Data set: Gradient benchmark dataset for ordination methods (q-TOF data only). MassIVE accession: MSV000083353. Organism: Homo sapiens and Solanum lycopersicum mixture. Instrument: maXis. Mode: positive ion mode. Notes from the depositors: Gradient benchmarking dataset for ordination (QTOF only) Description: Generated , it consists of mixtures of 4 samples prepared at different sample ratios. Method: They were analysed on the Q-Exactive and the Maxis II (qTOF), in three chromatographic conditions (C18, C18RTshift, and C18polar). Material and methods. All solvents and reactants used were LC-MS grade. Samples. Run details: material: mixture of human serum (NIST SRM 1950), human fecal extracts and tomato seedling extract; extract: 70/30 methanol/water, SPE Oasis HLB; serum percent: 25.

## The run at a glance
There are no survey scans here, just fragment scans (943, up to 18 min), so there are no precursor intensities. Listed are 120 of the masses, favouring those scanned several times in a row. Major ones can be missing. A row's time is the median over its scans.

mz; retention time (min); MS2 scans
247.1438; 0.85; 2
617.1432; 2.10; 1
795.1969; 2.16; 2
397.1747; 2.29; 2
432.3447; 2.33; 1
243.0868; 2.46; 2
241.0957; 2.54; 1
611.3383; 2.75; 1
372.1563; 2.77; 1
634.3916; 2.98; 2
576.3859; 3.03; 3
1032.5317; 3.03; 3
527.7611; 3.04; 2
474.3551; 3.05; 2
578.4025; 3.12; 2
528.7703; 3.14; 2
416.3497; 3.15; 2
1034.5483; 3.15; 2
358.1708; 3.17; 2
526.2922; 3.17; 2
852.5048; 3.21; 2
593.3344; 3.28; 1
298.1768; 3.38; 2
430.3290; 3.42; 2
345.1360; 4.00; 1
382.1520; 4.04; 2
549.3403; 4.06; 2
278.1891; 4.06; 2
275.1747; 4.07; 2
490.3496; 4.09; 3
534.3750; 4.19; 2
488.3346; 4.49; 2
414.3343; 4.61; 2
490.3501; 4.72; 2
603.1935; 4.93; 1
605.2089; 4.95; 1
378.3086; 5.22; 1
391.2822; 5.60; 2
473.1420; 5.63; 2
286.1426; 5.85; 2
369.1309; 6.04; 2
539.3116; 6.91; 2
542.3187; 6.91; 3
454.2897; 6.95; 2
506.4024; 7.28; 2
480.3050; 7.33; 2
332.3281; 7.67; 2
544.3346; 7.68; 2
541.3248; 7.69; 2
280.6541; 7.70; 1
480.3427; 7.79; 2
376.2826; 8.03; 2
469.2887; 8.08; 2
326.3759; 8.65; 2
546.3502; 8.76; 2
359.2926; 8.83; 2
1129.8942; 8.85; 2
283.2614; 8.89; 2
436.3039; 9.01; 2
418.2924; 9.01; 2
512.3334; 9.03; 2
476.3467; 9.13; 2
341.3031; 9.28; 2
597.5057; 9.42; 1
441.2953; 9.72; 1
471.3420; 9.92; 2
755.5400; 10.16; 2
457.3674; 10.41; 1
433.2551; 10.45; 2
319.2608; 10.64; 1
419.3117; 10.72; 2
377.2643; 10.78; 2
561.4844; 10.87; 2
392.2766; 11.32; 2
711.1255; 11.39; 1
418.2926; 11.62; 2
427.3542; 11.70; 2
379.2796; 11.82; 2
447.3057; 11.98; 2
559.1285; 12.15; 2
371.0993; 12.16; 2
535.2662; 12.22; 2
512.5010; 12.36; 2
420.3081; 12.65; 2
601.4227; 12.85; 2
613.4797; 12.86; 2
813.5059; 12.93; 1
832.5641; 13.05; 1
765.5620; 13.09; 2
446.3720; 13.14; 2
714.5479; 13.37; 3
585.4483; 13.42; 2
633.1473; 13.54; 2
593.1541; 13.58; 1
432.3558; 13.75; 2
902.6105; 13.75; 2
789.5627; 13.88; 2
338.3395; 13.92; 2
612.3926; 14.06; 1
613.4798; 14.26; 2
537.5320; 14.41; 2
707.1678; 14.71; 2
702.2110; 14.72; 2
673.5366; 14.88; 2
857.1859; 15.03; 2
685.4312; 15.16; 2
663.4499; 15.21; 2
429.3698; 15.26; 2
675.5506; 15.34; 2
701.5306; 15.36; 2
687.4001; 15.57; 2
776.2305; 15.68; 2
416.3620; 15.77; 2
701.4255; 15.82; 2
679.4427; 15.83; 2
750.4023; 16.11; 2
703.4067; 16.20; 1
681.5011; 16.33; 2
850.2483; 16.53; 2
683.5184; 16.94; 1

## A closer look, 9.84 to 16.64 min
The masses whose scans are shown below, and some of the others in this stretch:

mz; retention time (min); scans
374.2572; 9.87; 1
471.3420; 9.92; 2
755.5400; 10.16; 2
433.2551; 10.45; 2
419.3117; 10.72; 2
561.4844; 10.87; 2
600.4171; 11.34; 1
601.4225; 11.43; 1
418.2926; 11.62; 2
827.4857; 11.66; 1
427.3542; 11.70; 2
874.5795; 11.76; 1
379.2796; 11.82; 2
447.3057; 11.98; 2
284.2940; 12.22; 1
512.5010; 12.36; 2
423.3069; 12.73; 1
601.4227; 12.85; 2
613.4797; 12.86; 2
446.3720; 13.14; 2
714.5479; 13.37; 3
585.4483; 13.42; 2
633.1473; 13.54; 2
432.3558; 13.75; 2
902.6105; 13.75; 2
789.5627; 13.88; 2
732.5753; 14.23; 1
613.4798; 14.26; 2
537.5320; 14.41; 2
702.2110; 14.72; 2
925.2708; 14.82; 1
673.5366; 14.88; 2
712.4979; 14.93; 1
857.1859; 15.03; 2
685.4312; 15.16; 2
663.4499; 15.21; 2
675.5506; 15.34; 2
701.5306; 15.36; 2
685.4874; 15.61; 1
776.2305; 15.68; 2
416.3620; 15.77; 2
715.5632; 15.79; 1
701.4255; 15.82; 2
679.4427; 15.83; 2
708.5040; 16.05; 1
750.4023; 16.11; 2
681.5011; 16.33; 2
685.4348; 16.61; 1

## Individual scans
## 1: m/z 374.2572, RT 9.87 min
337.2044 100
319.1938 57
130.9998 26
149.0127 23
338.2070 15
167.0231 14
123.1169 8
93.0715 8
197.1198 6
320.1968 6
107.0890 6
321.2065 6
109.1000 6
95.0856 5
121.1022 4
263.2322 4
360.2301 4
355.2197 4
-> By mass alone: 123.1169 C9H15+, 95.0856 C7H11+.

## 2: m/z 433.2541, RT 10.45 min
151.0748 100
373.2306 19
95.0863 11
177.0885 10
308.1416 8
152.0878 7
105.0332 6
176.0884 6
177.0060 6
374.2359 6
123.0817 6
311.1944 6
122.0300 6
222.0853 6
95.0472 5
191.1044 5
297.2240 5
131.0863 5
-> Tentative composition C25H37O6+. This scan alone may not settle the call. (p = 0.74).
Annotated peaks:
  95.0863 = C7H11+
  105.0332 = C7H5O+
  151.0748 = C9H11O2+

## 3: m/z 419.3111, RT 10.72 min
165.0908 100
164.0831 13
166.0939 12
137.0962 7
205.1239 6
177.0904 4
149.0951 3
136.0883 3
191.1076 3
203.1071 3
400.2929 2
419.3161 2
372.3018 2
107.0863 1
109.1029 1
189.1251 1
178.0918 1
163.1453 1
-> Ion C26H43O4+, likely [M+H]+ of C26H42O4; structure open. (p = 0.76).
Chance of each structure for C26H42O4 [M+H]+:
  11'-Carboxy-alpha-chromanol, Cc1c(C)c2c(c(C)c1O)CCC(C)(CCCC(C)CCCC(C)CCC(=O)O)O2 50%
  CCCCCCOCCCCCCC(=O)C1(C)CCc2c(C)c(O)c(C)c(C)c2O1 3%
  other 47%
Annotated peaks:
  137.0962 = C9H13O+
  164.0831 = C10H12O2+•
  165.0908 = C10H13O2+
  419.3161 = C26H43O4+ precursor

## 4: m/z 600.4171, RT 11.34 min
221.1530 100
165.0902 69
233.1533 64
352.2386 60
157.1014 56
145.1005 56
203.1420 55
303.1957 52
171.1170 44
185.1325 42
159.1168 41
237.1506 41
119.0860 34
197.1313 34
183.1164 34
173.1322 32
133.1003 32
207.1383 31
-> By mass alone: 173.1322 C13H17+, 171.1170 C13H15+, 159.1168 C12H15+, 157.1014 C12H13+, 145.1005 C11H13+, 133.1003 C10H13+, 119.0860 C9H11+.

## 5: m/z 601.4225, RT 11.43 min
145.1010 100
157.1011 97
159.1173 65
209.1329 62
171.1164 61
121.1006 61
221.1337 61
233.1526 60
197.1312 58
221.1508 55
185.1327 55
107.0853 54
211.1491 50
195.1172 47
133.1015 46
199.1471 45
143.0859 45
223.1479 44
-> Ion formula C40H57O4+; adduct and structure open. This scan alone may not settle the call. (p = 0.98).
Annotated peaks:
  107.0853 = C8H11+
  121.1006 = C9H13+
  133.1015 = C10H13+
  143.0859 = C11H11+
  145.1010 = C11H13+
  157.1011 = C12H13+
  159.1173 = C12H15+
  171.1164 = C13H15+
  185.1327 = C14H17+
  195.1172 = C15H15+
  197.1312 = C15H17+
  199.1471 = C15H19+
  209.1329 = C16H17+
  223.1479 = C17H19+
  233.1526 = C15H21O2+

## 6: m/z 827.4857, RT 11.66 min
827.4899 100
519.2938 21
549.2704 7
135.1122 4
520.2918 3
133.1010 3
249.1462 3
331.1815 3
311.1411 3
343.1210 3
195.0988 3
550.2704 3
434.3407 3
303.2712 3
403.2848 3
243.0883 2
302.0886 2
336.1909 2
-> By mass alone: 135.1122 C5H15N2O2+, 133.1010 C10H13+.

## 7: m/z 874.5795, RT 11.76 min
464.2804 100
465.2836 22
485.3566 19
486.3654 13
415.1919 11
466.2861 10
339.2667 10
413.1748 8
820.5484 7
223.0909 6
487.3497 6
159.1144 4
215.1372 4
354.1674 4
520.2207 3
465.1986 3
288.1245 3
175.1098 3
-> Ion C50H84NO9S+, likely [M+H]+ of C50H83NO9S; structure open. (p = 0.86).
Chance of each structure for C50H83NO9S [M+H]+:
  CC(CCC(=O)OC1CCC2(C)C(CCC3C2CC(O)C2(C)C(C(C)CCC(=O)NCCS(=O)(=O)O)CCC32)C1)C1CCC2C3C(O)CC4CC(O)CCC4(C)C3CCC12C 18%
  CC(CCC(=O)OC1CCC2(C)C(C1)CC(O)C1C2CCC2(C)C(C(C)CCC(=O)NCCS(=O)(=O)O)CCC12)C1CCC2C3C(O)CC4CC(O)CCC4(C)C3CCC12C 10%
  CC(CCC(=O)OC1CC2CC(O)CCC2(C)C2CCC3(C)C(C(C)CCC(=O)NCCS(=O)(=O)O)CCC3C12)C1CCC2C3C(O)CC4CC(O)CCC4(C)C3CCC12C 4%
  other 68%
Annotated peaks:
  339.2667 = C24H35O+

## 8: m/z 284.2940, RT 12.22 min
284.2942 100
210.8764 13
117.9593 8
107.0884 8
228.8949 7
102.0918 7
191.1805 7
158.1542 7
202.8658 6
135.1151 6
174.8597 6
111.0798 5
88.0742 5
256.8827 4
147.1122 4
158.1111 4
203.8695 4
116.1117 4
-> Ion C18H38NO+, likely [M+H]+ of C18H37NO; structure open.

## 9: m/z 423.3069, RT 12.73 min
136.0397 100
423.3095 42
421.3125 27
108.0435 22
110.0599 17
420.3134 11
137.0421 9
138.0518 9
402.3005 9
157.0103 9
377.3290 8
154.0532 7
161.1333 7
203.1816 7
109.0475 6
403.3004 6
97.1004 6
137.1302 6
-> By mass alone: 97.1004 C7H13+.

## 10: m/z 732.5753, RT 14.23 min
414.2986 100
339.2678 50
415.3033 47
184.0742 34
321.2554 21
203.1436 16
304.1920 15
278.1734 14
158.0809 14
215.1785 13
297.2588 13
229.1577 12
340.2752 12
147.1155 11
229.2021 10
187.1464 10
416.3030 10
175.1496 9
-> Not annotated.

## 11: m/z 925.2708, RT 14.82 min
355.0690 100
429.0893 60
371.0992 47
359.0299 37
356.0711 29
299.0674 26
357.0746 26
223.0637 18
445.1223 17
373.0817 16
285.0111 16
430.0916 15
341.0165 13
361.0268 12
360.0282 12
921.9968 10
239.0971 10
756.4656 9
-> Likely siloxane background ion. (p = 0.95)

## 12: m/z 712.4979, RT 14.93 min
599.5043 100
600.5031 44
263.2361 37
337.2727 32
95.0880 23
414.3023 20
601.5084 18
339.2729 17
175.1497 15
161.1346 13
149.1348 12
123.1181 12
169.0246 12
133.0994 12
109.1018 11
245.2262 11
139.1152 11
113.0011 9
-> By mass alone: 109.1018 C8H13+.

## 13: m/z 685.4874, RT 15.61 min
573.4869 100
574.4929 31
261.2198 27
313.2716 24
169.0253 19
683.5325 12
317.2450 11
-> Formula candidates: C37H70N2O7P+ 0.10.

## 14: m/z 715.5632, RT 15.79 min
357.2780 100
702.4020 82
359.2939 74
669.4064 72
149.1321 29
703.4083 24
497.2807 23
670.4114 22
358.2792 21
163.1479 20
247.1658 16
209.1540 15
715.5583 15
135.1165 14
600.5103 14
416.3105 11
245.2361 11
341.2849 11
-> By mass alone: 163.1479 C12H19+, 149.1321 C11H17+, 135.1165 C10H15+.

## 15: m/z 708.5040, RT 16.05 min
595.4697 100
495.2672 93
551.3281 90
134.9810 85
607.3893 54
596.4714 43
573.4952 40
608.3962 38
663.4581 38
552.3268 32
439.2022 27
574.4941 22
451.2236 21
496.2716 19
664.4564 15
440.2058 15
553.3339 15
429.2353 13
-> Unassigned.

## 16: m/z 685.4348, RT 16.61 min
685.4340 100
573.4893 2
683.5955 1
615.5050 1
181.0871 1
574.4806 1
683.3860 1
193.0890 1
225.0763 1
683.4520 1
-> Tentative composition C42H63NaO4P+. Another ion of the same compound would help confirm this.

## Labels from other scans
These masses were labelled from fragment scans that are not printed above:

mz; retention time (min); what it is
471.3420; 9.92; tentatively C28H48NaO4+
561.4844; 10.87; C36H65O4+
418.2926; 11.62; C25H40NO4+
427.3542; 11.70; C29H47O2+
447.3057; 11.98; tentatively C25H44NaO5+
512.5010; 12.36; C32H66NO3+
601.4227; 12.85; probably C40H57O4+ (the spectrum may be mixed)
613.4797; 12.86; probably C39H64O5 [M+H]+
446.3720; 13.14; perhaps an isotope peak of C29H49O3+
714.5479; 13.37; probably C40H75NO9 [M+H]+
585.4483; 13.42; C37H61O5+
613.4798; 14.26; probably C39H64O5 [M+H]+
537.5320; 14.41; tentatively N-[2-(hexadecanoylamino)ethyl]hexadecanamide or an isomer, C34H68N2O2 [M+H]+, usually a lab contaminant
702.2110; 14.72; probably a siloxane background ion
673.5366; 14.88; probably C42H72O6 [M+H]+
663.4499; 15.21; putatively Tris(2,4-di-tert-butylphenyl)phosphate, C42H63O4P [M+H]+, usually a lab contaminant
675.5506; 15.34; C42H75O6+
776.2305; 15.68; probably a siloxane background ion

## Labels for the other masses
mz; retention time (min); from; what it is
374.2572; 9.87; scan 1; unknown
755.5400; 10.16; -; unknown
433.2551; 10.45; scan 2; tentatively C25H37O6+
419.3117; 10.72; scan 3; probably C26H42O4 [M+H]+
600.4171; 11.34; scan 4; unknown
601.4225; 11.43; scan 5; probably C40H57O4+
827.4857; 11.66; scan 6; unknown
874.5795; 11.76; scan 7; probably C50H83NO9S [M+H]+
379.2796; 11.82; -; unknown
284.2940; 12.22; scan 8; probably C18H37NO [M+H]+
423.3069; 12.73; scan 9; unknown
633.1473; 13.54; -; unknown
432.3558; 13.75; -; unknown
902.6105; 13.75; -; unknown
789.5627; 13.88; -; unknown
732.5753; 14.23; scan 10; unknown
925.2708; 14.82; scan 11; probably a siloxane background ion
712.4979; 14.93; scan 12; unknown
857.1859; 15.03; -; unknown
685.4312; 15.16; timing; probably [M+Na]+ of the molecule that gives 663.4499 (putatively Tris(2,4-di-tert-butylphenyl)phosphate), usually a lab contaminant
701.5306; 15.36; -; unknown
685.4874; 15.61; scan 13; unknown
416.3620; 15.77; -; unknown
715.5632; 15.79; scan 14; unknown
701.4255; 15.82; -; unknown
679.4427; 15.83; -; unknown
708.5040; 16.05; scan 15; unknown
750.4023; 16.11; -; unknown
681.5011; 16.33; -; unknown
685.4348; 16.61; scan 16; tentatively C42H63NaO4P+

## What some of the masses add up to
- At 15.21 min, 2 masses probably come from one molecule, putatively Tris(2,4-di-tert-butylphenyl)phosphate (C42H63O4P), usually a lab contaminant: 663.4499 [M+H]+ and 685.4312 [M+Na]+.